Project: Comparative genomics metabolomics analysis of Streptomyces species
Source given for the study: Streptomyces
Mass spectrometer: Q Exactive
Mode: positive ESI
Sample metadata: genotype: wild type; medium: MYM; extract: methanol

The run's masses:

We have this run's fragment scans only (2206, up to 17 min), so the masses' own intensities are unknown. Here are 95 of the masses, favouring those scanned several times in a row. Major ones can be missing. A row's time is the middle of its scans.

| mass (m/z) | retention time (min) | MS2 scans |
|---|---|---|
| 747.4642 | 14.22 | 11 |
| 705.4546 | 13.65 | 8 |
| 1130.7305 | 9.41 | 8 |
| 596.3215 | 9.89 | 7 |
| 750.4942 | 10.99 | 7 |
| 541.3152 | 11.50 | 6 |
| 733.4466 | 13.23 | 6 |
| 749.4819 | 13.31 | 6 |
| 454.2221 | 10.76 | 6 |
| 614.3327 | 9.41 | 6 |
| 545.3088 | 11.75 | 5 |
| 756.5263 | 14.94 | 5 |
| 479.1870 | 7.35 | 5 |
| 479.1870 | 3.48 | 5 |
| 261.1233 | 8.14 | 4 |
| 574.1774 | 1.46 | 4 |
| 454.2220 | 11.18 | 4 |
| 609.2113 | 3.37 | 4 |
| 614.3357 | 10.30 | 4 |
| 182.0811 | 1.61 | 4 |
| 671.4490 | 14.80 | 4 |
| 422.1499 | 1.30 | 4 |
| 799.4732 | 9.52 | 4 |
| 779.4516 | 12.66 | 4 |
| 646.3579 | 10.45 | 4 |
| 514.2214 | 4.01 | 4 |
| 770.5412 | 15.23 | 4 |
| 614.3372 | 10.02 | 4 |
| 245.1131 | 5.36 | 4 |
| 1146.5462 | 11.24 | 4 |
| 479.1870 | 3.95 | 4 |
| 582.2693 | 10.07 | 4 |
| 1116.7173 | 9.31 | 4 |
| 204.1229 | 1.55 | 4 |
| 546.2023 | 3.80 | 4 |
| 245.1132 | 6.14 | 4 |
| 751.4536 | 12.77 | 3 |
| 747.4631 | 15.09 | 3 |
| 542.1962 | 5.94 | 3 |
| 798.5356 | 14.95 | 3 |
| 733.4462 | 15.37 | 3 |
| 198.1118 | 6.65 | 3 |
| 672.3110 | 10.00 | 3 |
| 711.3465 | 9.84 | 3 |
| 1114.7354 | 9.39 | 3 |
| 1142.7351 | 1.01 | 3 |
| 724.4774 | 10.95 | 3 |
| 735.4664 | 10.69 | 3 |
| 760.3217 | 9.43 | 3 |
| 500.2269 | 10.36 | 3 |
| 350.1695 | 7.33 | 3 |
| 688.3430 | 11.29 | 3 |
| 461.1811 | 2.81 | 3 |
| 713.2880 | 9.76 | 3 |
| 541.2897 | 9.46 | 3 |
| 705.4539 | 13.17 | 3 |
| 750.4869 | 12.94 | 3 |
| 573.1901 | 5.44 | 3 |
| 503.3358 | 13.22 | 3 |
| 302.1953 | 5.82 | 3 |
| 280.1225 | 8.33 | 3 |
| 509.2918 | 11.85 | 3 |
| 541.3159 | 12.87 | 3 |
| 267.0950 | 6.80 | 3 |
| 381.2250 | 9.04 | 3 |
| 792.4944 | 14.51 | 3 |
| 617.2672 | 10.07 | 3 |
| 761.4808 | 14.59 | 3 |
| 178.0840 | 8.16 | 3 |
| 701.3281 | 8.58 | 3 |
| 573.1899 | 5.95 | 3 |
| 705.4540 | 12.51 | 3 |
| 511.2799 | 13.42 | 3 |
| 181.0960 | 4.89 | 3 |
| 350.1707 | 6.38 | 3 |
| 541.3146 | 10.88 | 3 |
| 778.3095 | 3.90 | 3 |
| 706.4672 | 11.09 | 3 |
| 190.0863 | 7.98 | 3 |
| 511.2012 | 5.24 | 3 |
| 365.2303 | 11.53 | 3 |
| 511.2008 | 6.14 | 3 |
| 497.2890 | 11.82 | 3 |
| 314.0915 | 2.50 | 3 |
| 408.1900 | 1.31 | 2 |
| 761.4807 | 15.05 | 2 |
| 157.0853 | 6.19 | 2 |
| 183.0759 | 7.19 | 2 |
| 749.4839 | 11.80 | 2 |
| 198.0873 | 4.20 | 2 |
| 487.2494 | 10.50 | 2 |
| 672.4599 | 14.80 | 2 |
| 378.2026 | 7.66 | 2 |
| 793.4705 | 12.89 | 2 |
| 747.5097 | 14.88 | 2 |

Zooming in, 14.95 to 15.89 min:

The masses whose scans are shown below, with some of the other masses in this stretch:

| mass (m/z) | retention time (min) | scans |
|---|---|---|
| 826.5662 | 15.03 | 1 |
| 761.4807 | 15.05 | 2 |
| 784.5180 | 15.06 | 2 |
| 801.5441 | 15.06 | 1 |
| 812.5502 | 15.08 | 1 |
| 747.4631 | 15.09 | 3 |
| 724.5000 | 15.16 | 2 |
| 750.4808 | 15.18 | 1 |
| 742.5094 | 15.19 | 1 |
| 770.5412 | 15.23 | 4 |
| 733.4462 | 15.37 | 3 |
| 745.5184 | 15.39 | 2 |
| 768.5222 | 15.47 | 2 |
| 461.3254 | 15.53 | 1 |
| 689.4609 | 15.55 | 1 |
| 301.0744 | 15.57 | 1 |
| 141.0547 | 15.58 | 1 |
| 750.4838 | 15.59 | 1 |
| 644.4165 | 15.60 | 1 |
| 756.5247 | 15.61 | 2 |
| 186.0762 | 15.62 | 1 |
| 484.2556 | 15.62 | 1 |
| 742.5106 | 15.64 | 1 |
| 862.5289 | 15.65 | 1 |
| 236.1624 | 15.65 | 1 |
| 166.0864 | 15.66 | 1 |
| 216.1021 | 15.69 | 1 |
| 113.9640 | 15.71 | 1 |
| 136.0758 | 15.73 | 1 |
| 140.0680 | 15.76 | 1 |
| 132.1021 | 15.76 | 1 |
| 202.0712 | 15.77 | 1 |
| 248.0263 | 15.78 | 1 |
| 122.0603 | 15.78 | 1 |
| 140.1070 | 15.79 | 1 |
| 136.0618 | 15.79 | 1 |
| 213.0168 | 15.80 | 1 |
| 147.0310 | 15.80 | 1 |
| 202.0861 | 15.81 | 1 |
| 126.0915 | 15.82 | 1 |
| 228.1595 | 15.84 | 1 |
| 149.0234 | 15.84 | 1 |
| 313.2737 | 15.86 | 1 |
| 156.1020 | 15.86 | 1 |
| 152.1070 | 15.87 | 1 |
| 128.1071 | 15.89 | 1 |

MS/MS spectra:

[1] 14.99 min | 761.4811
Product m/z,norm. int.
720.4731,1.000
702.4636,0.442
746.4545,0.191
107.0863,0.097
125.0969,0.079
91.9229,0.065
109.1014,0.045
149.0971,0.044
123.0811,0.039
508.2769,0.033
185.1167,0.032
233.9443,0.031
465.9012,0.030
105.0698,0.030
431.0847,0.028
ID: Ion formula probably C41H70NaO11+. This scan alone may not settle the call.

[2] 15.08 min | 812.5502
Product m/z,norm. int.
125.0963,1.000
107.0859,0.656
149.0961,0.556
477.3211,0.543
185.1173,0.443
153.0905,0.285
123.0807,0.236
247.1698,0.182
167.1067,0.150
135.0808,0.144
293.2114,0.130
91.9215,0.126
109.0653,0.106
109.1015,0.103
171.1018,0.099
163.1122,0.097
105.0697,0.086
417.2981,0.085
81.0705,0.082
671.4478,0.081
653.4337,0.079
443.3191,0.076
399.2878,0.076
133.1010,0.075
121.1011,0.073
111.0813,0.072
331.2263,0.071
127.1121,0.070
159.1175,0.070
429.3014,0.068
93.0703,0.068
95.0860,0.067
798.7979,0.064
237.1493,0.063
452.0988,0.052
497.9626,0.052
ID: C44H78NO12+; most likely C44H74O12 as [M+NH4]+. No structure assigned.
Assigned peaks: m/z 81.0705 C6H9+ | m/z 93.0703 C7H9+ | m/z 95.0860 C7H11+ | m/z 105.0697 C8H9+ | m/z 107.0859 C8H11+ | m/z 109.0653 C7H9O+ | m/z 109.1015 C8H13+ | m/z 111.0813 C7H11O+ | m/z 121.1011 C9H13+ | m/z 123.0807 C8H11O+ | m/z 125.0963 C8H13O+ | m/z 127.1121 C8H15O+ | m/z 133.1010 C10H13+ | m/z 135.0808 C9H11O+ | m/z 149.0961 C10H13O+ | m/z 153.0905 C9H13O2+ | m/z 159.1175 C12H15+ | m/z 163.1122 C11H15O+ | m/z 167.1067 C10H15O2+ | m/z 171.1018 C9H15O3+ | m/z 185.1173 C10H17O3+ | m/z 237.1493 C14H21O3+ | m/z 247.1698 C16H23O2+ | m/z 293.2114 C18H29O3+ | m/z 331.2263 C21H31O3+ | m/z 429.3014 C27H41O4+ | m/z 477.3211 C28H45O6+
Possible structures for C44H74O12 [M+NH4]+ (probability): COC(=O)C(C)C1OC(CC2CC(OC)C(C)C3(O2)OC(C)(C2CCC(C)(C4OC(C5OC(COC(C)=O)(OC)C(C)CC5C)CC4C)O2)CC3C)CCC1C, p=11% | COC1CC(CC2CCC(C)C(C(C)C(=O)O)O2)OC2(OC(C)(C3CCC(C)(C4OC(C5OC(O)(COC(=O)C(C)C)C(C)CC5C)CC4C)O3)CC2C)C1C, p=6% | something else, p=83%

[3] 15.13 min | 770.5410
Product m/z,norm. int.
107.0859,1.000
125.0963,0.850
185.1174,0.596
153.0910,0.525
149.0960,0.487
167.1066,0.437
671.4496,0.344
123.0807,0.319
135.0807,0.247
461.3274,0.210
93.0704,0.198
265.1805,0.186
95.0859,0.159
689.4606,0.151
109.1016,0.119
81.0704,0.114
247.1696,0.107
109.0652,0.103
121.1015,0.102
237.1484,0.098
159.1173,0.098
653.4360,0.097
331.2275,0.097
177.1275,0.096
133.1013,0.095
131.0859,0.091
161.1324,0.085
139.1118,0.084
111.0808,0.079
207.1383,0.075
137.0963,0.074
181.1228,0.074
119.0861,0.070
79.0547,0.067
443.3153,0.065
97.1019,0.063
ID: C42H76NO11+; most likely C42H72O11 as [M+NH4]+. No structure assigned.
Assigned peaks: m/z 79.0547 C6H7+ | m/z 81.0704 C6H9+ | m/z 93.0704 C7H9+ | m/z 95.0859 C7H11+ | m/z 97.1019 C7H13+ | m/z 107.0859 C8H11+ | m/z 109.0652 C7H9O+ | m/z 109.1016 C8H13+ | m/z 111.0808 C7H11O+ | m/z 119.0861 C9H11+ | m/z 121.1015 C9H13+ | m/z 123.0807 C8H11O+ | m/z 125.0963 C8H13O+ | m/z 131.0859 C10H11+ | m/z 133.1013 C10H13+ | m/z 135.0807 C9H11O+ | m/z 137.0963 C9H13O+ | m/z 139.1118 C9H15O+ | m/z 149.0960 C10H13O+ | m/z 153.0910 C9H13O2+ | m/z 159.1173 C12H15+ | m/z 161.1324 C12H17+ | m/z 167.1066 C10H15O2+ | m/z 177.1275 C12H17O+ | m/z 181.1228 C11H17O2+ | m/z 185.1174 C10H17O3+ | m/z 207.1383 C13H19O2+ | m/z 237.1484 C14H21O3+ | m/z 247.1696 C16H23O2+ | m/z 265.1805 C16H25O3+ | m/z 331.2275 C21H31O3+ | m/z 461.3274 C28H45O5+ | m/z 689.4606 C40H65O9+

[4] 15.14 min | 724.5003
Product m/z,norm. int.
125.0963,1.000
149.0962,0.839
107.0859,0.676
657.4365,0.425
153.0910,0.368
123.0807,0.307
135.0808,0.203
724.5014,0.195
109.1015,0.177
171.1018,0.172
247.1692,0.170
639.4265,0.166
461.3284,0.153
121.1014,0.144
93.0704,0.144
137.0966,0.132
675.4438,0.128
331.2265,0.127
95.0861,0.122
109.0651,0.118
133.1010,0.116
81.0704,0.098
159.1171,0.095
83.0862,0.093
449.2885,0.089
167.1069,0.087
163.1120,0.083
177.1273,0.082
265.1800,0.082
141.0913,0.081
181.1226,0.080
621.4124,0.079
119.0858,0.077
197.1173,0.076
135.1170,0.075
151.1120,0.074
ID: C40H70NO10+; most likely C40H66O10 as [M+NH4]+. No structure assigned.
Assigned peaks: m/z 81.0704 C6H9+ | m/z 83.0862 C6H11+ | m/z 93.0704 C7H9+ | m/z 95.0861 C7H11+ | m/z 107.0859 C8H11+ | m/z 109.0651 C7H9O+ | m/z 109.1015 C8H13+ | m/z 119.0858 C9H11+ | m/z 121.1014 C9H13+ | m/z 123.0807 C8H11O+ | m/z 125.0963 C8H13O+ | m/z 133.1010 C10H13+ | m/z 135.0808 C9H11O+ | m/z 135.1170 C10H15+ | m/z 137.0966 C9H13O+ | m/z 141.0913 C8H13O2+ | m/z 149.0962 C10H13O+ | m/z 151.1120 C10H15O+ | m/z 153.0910 C9H13O2+ | m/z 159.1171 C12H15+ | m/z 163.1120 C11H15O+ | m/z 167.1069 C10H15O2+ | m/z 171.1018 C9H15O3+ | m/z 177.1273 C12H17O+ | m/z 181.1226 C11H17O2+ | m/z 197.1173 C11H17O3+ | m/z 247.1692 C16H23O2+ | m/z 265.1800 C16H25O3+ | m/z 331.2265 C21H31O3+ | m/z 639.4265 C39H59O7+ | m/z 657.4365 C39H61O8+ | m/z 724.5014 precursor
Possible structures for C40H66O10 [M+NH4]+ (probability): COC1CC(CC2CCC(C)C(C(C)C(=O)O)O2)OC2(OC(C)(C3CCC(C)(C4OC(C5OC(C=O)C(C)CC5C)CC4C)O3)CC2C)C1C, p=45% | something else, p=55%

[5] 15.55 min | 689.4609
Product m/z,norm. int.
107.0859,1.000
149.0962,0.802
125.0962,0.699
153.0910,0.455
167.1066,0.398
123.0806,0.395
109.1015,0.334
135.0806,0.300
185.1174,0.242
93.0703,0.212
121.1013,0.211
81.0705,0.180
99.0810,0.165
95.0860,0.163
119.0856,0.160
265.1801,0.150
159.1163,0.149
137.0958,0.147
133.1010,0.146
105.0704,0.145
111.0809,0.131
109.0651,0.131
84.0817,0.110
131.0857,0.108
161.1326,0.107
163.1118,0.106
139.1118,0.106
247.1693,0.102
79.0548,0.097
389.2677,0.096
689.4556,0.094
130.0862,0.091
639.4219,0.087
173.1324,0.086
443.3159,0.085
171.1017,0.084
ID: By mass alone: 173.1324 C13H17+, 171.1017 C9H15O3+, 163.1118 C11H15O+, 161.1326 C12H17+, 149.0962 C10H13O+, 139.1118 C9H15O+, 137.0958 C9H13O+, 135.0806 C9H11O+, 133.1010 C10H13+, 131.0857 C10H11+, 130.0862 C6H12NO2+, 125.0962 C8H13O+, 123.0806 C8H11O+, 121.1013 C9H13+, 119.0856 C9H11+, 111.0809 C7H11O+, 109.1015 C8H13+, 109.0651 C7H9O+, 107.0859 C8H11+, 105.0704 C8H9+, 99.0810 C6H11O+, 95.0860 C7H11+, 93.0703 C7H9+, 81.0705 C6H9+, 79.0548 C6H7+. Formula: undetermined. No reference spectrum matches.

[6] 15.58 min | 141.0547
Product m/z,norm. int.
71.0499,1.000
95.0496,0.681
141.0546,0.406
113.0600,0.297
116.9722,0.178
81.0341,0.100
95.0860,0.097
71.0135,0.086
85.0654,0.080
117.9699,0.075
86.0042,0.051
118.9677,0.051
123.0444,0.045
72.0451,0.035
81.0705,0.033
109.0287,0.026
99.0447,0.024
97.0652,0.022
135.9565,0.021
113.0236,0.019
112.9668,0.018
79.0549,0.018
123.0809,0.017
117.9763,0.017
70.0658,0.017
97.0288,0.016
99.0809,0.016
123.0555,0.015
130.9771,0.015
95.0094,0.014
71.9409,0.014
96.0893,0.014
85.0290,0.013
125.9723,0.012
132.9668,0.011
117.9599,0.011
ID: The ion is C7H9O3+.
Assigned peaks: m/z 71.0135 C3H3O2+ (loss of C4H6O) | m/z 71.0499 C4H7O+ (loss of C3H2O2) | m/z 81.0341 C5H5O+ (loss of C2H4O2) | m/z 85.0654 C5H9O+ (loss of C2O2) | m/z 95.0496 C6H7O+ (loss of CH2O2) | m/z 113.0600 C6H9O2+ (loss of CO) | m/z 123.0444 C7H7O2+ (loss of H2O) | m/z 141.0546 precursor

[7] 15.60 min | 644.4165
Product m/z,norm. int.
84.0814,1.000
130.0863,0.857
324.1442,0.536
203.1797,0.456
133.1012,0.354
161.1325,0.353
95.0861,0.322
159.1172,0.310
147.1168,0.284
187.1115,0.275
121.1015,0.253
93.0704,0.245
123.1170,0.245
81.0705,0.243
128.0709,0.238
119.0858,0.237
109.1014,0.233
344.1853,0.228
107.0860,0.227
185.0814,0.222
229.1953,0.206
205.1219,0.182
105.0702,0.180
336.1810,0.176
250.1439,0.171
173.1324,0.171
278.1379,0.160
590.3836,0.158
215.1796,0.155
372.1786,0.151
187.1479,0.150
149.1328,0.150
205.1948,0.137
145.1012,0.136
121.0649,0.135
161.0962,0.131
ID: The ion is C37H58NO8+.
Assigned peaks: m/z 81.0705 C6H9+ | m/z 84.0814 C5H10N+ | m/z 93.0704 C7H9+ | m/z 95.0861 C7H11+ | m/z 105.0702 C8H9+ | m/z 107.0860 C8H11+ | m/z 109.1014 C8H13+ | m/z 119.0858 C9H11+ | m/z 121.0649 C8H9O+ | m/z 121.1015 C9H13+ | m/z 123.1170 C9H15+ | m/z 128.0709 C6H10NO2+ | m/z 130.0863 C6H12NO2+ | m/z 133.1012 C10H13+ | m/z 145.1012 C11H13+ | m/z 147.1168 C11H15+ | m/z 149.1328 C11H17+ | m/z 159.1172 C12H15+ | m/z 161.0962 C11H13O+ | m/z 161.1325 C12H17+ | m/z 173.1324 C13H17+ | m/z 185.0814 C9H13O4+ | m/z 187.1115 C13H15O+ | m/z 187.1479 C14H19+ | m/z 203.1797 C15H23+ | m/z 205.1219 C13H17O2+ | m/z 205.1948 C15H25+ | m/z 215.1796 C16H23+ | m/z 229.1953 C17H25+ | m/z 250.1439 C14H20NO3+ | m/z 324.1442 C16H22NO6+ | m/z 336.1810 C18H26NO5+ | m/z 344.1853 C20H26NO4+ | m/z 372.1786 C18H28O8+• | m/z 590.3836 C37H52NO5+ (loss of 3 H2O)

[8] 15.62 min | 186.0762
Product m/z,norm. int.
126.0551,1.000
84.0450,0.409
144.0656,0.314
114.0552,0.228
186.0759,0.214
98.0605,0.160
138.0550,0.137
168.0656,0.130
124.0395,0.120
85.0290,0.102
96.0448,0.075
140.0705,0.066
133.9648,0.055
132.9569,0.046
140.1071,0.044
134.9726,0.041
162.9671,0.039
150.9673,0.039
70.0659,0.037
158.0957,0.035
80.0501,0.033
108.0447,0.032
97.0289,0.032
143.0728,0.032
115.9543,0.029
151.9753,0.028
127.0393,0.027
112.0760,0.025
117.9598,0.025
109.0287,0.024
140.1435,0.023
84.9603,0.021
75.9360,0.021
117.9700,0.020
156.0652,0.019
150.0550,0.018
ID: The ion is C8H12NO4+.
Assigned peaks: m/z 84.0450 C4H6NO+ | m/z 85.0290 C4H5O2+ | m/z 96.0448 C5H6NO+ (loss of C3H6O3) | m/z 98.0605 C5H8NO+ (loss of C3H4O3) | m/z 114.0552 C5H8NO2+ (loss of C3H4O2) | m/z 124.0395 C6H6NO2+ (loss of C2H6O2) | m/z 126.0551 C6H8NO2+ (loss of C2H4O2) | m/z 138.0550 C7H8NO2+ (loss of CH4O2) | m/z 140.0705 C7H10NO2+ (loss of CH2O2) | m/z 144.0656 C6H10NO3+ (loss of C2H2O) | m/z 168.0656 C8H10NO3+ (loss of H2O) | m/z 186.0759 precursor

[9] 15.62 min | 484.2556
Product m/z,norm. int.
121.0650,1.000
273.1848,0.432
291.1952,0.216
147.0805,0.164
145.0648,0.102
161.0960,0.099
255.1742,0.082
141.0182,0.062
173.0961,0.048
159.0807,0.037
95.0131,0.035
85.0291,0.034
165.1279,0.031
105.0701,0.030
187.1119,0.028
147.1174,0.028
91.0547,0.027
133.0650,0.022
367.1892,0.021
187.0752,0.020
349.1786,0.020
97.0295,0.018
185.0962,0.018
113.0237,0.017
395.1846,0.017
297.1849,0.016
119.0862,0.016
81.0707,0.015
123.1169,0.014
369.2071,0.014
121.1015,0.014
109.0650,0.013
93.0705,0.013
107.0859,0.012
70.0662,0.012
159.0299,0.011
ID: By mass alone: 141.0182 C6H5O4+, 121.0650 C8H9O+. Formula: undetermined. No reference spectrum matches.

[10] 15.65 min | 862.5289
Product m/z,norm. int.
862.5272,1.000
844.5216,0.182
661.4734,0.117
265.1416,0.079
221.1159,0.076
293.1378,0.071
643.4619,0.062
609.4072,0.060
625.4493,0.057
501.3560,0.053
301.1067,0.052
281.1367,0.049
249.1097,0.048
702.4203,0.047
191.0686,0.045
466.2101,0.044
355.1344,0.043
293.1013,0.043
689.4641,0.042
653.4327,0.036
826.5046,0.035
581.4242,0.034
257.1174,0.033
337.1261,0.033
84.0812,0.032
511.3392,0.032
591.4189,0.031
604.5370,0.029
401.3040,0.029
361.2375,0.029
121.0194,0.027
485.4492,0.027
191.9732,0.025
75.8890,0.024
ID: Mass differences fit H2O to 844.5216. By mass alone: 84.0812 C5H10N+. Formula: undetermined. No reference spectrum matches.

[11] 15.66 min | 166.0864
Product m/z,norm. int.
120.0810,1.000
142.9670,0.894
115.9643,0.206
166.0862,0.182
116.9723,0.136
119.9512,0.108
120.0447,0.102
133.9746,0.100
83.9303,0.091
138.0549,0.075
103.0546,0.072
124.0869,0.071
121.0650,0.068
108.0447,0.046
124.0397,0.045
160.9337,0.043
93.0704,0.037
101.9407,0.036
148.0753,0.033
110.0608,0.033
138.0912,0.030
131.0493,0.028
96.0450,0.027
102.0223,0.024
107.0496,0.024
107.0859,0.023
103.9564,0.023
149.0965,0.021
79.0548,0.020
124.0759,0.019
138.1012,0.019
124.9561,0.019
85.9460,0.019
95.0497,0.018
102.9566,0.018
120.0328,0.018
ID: The ion is C9H12NO2+. Some main peaks are unassigned, so the spectrum may be mixed.

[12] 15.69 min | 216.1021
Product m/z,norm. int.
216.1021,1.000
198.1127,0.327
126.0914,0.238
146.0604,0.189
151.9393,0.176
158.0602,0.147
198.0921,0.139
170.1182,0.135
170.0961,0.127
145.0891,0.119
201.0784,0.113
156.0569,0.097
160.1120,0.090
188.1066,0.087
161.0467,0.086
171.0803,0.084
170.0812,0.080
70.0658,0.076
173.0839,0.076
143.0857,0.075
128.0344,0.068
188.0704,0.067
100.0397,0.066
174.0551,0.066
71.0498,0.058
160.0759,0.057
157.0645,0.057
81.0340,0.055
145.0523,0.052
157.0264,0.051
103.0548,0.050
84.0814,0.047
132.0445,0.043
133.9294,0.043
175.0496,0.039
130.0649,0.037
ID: C13H14NO2+; most likely C13H13NO2 as [M+H]+. No structure assigned.
Assigned peaks: m/z 70.0658 C4H8N+ | m/z 71.0498 C4H7O+ | m/z 81.0340 C5H5O+ | m/z 84.0814 C5H10N+ | m/z 100.0397 C4H6NO2+ | m/z 103.0548 C8H7+ | m/z 130.0649 C9H8N+ (loss of C4H6O2) | m/z 132.0445 C8H6NO+ (loss of C5H8O) | m/z 143.0857 C11H11+ (loss of C2H3NO2) | m/z 145.0523 C9H7NO+• | m/z 145.0891 C10H11N+• | m/z 146.0604 C9H8NO+ (loss of C4H6O) | m/z 156.0569 C11H8O+• | m/z 157.0645 C11H9O+ (loss of C2H5NO) | m/z 158.0602 C10H8NO+ (loss of C3H6O) | m/z 160.0759 C10H10NO+ (loss of C3H4O) | m/z 160.1120 C11H14N+ (loss of C2O2) | m/z 161.0467 C9H7NO2+• | m/z 170.0961 C12H12N+ (loss of CH2O2) | m/z 171.0803 C12H11O+ (loss of CH3NO) | m/z 173.0839 C11H11NO+• | m/z 174.0551 C10H8NO2+ (loss of C3H6) | m/z 188.0704 C11H10NO2+ (loss of C2H4) | m/z 188.1066 C12H14NO+ (loss of CO) | m/z 198.0921 C13H12NO+ (loss of H2O) | m/z 201.0784 C12H11NO2+• | m/z 216.1021 precursor
Possible structures for C13H13NO2 [M+H]+ (probability): C#Cc1ccccc1NC(=O)CCC(C)=O (in silico), p=21% | something else, p=79%

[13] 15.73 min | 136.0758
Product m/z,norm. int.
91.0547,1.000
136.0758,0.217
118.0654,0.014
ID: The ion is C8H10NO+.
Assigned peaks: m/z 91.0547 C7H7+ (loss of CH3NO) | m/z 136.0758 precursor

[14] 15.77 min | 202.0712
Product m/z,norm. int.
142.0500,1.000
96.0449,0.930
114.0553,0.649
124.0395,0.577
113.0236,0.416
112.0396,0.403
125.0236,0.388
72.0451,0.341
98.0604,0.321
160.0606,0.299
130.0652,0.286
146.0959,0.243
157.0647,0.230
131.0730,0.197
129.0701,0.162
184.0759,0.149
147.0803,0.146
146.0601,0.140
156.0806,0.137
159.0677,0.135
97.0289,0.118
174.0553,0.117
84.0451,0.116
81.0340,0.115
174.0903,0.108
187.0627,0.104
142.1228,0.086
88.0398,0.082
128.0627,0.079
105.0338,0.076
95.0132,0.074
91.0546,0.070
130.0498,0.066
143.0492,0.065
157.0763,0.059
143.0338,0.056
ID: The ion is C8H12NO5+.
Assigned peaks: m/z 72.0451 C3H6NO+ | m/z 81.0340 C5H5O+ | m/z 84.0451 C4H6NO+ | m/z 88.0398 C3H6NO2+ | m/z 91.0546 C7H7+ | m/z 95.0132 C5H3O2+ | m/z 96.0449 C5H6NO+ | m/z 97.0289 C5H5O2+ | m/z 98.0604 C5H8NO+ | m/z 105.0338 C7H5O+ | m/z 112.0396 C5H6NO2+ (loss of C3H6O3) | m/z 113.0236 C5H5O3+ (loss of C3H7NO2) | m/z 114.0553 C5H8NO2+ (loss of C3H4O3) | m/z 124.0395 C6H6NO2+ (loss of C2H6O3) | m/z 125.0236 C6H5O3+ (loss of C2H7NO2) | m/z 130.0498 C5H8NO3+ (loss of C3H4O2) | m/z 142.0500 C6H8NO3+ (loss of C2H4O2) | m/z 143.0338 C6H7O4+ (loss of C2H5NO) | m/z 160.0606 C6H10NO4+ (loss of C2H2O)
Possible structures (probability): CC(=O)NC1C(=O)OC(CO)C(O)C1O as [M+H-H2O]+, p=29% | CC(=O)NC1=CC(O)C(CO)OC1=O as [M+H]+, p=12% | CC(=O)NC1C2OCC(O2)C2OC12O as [M+H]+, p=5% | something else, p=54%

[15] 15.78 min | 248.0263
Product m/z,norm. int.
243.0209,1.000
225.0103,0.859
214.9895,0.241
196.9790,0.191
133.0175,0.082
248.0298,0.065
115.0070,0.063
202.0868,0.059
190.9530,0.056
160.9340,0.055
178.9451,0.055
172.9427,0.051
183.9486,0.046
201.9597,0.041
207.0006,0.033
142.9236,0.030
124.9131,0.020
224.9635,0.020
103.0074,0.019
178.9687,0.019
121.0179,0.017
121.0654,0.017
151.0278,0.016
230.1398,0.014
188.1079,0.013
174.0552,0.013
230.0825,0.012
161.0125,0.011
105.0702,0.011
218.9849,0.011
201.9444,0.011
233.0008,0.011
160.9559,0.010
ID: Reads as metal adduct ion.

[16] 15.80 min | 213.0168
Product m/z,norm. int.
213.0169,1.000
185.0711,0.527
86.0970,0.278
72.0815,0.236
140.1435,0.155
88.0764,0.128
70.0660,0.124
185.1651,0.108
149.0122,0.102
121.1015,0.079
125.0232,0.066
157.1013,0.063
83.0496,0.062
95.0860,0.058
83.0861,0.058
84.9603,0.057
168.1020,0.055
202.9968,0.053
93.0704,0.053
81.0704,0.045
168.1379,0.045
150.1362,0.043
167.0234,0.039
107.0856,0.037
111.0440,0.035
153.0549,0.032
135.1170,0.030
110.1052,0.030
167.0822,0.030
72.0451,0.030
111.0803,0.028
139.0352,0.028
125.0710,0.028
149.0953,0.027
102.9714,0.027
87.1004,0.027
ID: By mass alone: 125.0232 C6H5O3+. Formula: undetermined. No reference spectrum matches.

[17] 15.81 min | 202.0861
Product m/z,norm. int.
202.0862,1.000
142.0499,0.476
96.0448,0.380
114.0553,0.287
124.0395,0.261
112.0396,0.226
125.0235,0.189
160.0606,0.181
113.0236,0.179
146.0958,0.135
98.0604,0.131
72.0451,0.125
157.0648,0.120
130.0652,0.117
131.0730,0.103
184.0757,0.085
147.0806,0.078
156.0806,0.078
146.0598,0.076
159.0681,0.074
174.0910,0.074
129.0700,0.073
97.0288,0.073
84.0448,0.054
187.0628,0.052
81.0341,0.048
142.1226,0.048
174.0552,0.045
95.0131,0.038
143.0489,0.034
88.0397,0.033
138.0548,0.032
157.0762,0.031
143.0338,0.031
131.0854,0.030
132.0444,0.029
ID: C12H12NO2+; most likely C12H11NO2 as [M+H]+. No structure assigned. This scan alone may not settle the call.
Assigned peaks: m/z 72.0451 C3H6NO+ | m/z 81.0341 C5H5O+ | m/z 84.0448 C4H6NO+ | m/z 88.0397 C3H6NO2+ | m/z 95.0131 C5H3O2+ | m/z 96.0448 C5H6NO+ | m/z 97.0288 C5H5O2+ | m/z 98.0604 C5H8NO+ | m/z 112.0396 C5H6NO2+ (loss of C7H6) | m/z 114.0553 C5H8NO2+ (loss of C7H4) | m/z 124.0395 C6H6NO2+ (loss of C6H6) | m/z 129.0700 C10H9+ (loss of C2H3NO2) | m/z 130.0652 C9H8N+ (loss of C3H4O2) | m/z 131.0730 C9H9N+• | m/z 131.0854 C10H11+ (loss of C2HNO2) | m/z 132.0444 C8H6NO+ (loss of C4H6O) | m/z 138.0548 C7H8NO2+ (loss of C5H4) | m/z 143.0489 C10H7O+ (loss of C2H5NO) | m/z 146.0598 C9H8NO+ (loss of C3H4O) | m/z 146.0958 C10H12N+ (loss of C2O2) | m/z 147.0806 C10H11O+ (loss of C2HNO) | m/z 156.0806 C11H10N+ (loss of CH2O2) | m/z 157.0648 C11H9O+ (loss of CH3NO) | m/z 159.0681 C10H9NO+• | m/z 174.0552 C10H8NO2+ (loss of C2H4) | m/z 174.0910 C11H12NO+ (loss of CO) | m/z 184.0757 C12H10NO+ (loss of H2O) | m/z 187.0628 C11H9NO2+• | m/z 202.0862 precursor

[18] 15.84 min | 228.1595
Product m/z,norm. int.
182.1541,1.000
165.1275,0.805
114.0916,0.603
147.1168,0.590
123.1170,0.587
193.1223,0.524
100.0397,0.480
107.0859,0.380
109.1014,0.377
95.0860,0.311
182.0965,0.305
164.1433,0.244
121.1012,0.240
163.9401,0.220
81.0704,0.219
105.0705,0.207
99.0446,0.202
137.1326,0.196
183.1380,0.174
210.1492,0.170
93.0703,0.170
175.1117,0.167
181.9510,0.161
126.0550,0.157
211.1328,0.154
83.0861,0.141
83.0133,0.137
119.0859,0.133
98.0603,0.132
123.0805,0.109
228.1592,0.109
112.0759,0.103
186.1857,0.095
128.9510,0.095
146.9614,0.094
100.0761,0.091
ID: The ion is C12H22NO3+.
Assigned peaks: m/z 81.0704 C6H9+ | m/z 83.0133 C4H3O2+ | m/z 83.0861 C6H11+ | m/z 93.0703 C7H9+ | m/z 95.0860 C7H11+ | m/z 98.0603 C5H8NO+ | m/z 99.0446 C5H7O2+ | m/z 100.0397 C4H6NO2+ | m/z 100.0761 C5H10NO+ | m/z 105.0705 C8H9+ | m/z 107.0859 C8H11+ | m/z 109.1014 C8H13+ | m/z 112.0759 C6H10NO+ | m/z 114.0916 C6H12NO+ | m/z 119.0859 C9H11+ | m/z 121.1012 C9H13+ | m/z 123.0805 C8H11O+ | m/z 123.1170 C9H15+ | m/z 126.0550 C6H8NO2+ | m/z 137.1326 C10H17+ (loss of C2H5NO3) | m/z 147.1168 C11H15+ | m/z 164.1433 C11H18N+ (loss of CH2O2 + H2O) | m/z 165.1275 C11H17O+ (loss of CH5NO2) | m/z 175.1117 C12H15O+ (loss of 2 H2O + NH3) | m/z 182.1541 C11H20NO+ (loss of CH2O2) | m/z 183.1380 C11H19O2+ (loss of CH3NO) | m/z 193.1223 C12H17O2+ (loss of H2O + NH3) | m/z 210.1492 C12H20NO2+ (loss of H2O) | m/z 211.1328 C12H19O3+ (loss of NH3) | m/z 228.1592 precursor

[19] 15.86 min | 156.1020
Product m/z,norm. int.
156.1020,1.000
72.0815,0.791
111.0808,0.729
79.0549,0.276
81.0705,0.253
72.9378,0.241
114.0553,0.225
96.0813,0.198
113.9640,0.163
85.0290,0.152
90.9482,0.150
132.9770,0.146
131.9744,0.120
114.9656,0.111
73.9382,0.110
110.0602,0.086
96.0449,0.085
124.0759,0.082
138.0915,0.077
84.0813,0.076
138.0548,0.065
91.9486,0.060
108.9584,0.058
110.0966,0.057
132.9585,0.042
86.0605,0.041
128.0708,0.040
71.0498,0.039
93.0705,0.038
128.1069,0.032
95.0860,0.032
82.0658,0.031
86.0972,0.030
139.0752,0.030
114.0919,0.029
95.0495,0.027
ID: The ion is C8H14NO2+.
Assigned peaks: m/z 71.0498 C4H7O+ (loss of C4H7NO) | m/z 72.0815 C4H10N+ (loss of C4H4O2) | m/z 79.0549 C6H7+ (loss of C2H7NO2) | m/z 81.0705 C6H9+ (loss of C2H5NO2) | m/z 84.0813 C5H10N+ (loss of C3H4O2) | m/z 85.0290 C4H5O2+ (loss of C4H9N) | m/z 86.0605 C4H8NO+ (loss of C4H6O) | m/z 93.0705 C7H9+ (loss of CH5NO2) | m/z 95.0860 C7H11+ (loss of CH3NO2) | m/z 96.0449 C5H6NO+ (loss of C3H8O) | m/z 96.0813 C6H10N+ (loss of C2H4O2) | m/z 110.0602 C6H8NO+ (loss of C2H6O) | m/z 110.0966 C7H12N+ (loss of CH2O2) | m/z 111.0808 C7H11O+ (loss of CH3NO) | m/z 114.0553 C5H8NO2+ (loss of C3H6) | m/z 124.0759 C7H10NO+ (loss of CH4O) | m/z 128.0708 C6H10NO2+ (loss of C2H4) | m/z 128.1069 C7H14NO+ (loss of CO) | m/z 138.0915 C8H12NO+ (loss of H2O) | m/z 156.1020 precursor

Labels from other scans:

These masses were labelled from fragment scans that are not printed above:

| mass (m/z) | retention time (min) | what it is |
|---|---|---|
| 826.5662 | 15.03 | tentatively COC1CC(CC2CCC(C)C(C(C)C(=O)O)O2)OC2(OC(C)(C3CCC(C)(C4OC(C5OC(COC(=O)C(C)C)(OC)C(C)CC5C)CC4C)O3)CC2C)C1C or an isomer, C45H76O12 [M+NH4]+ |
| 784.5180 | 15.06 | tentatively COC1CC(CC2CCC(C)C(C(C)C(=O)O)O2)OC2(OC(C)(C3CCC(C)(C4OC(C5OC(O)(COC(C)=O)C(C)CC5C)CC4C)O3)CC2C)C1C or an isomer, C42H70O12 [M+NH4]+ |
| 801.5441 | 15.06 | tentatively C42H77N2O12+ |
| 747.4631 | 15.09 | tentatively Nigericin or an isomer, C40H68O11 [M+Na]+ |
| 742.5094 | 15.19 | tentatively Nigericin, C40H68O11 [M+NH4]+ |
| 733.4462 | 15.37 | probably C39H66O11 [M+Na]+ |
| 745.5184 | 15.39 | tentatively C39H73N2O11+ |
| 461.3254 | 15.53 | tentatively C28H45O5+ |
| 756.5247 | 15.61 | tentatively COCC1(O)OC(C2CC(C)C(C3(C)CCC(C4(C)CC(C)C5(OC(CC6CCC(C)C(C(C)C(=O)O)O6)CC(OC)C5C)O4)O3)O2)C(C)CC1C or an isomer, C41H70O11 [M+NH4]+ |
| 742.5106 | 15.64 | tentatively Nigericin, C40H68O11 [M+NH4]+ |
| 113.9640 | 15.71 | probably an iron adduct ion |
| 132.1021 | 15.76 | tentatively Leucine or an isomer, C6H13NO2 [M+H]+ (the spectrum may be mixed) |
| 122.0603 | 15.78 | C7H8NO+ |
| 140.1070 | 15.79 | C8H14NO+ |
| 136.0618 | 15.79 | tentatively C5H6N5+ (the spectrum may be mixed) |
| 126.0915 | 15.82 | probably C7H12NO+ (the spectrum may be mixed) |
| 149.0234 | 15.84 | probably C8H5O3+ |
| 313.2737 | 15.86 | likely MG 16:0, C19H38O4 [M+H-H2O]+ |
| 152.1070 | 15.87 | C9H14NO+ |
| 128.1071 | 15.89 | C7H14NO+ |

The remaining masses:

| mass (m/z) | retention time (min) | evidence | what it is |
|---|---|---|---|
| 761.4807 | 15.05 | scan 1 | tentatively C41H70NaO11+ |
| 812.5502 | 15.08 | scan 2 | probably C44H74O12 [M+NH4]+ |
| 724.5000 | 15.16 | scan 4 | probably C40H66O10 [M+NH4]+ |
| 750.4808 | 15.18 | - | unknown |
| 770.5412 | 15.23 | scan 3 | probably C42H72O11 [M+NH4]+ |
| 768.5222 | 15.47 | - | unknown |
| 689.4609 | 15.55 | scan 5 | unknown |
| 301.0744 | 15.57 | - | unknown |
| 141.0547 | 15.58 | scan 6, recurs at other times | C7H9O3+ (perhaps background, or a peak's tail) |
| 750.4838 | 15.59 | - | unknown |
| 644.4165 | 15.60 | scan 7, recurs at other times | C37H58NO8+ (perhaps background, or a peak's tail) |
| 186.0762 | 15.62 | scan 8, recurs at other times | C8H12NO4+ (perhaps background, or a peak's tail) |
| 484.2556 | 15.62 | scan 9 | unknown |
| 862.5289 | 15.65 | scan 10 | unknown |
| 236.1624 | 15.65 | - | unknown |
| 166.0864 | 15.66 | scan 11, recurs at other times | probably C9H12NO2+ (the spectrum may be mixed) (perhaps background, or a peak's tail) |
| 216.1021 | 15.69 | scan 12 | probably C13H13NO2 [M+H]+ |
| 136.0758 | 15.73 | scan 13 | C8H10NO+ |
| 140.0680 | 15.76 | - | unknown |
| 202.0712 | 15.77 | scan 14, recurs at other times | C8H12NO5+ (perhaps background, or a peak's tail) |
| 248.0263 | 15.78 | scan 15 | probably a metal adduct ion |
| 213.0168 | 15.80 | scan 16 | unknown |
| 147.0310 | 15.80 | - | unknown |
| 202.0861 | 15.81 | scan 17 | probably C12H11NO2 [M+H]+ |
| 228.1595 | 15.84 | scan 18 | C12H22NO3+ |
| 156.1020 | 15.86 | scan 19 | C8H14NO2+ |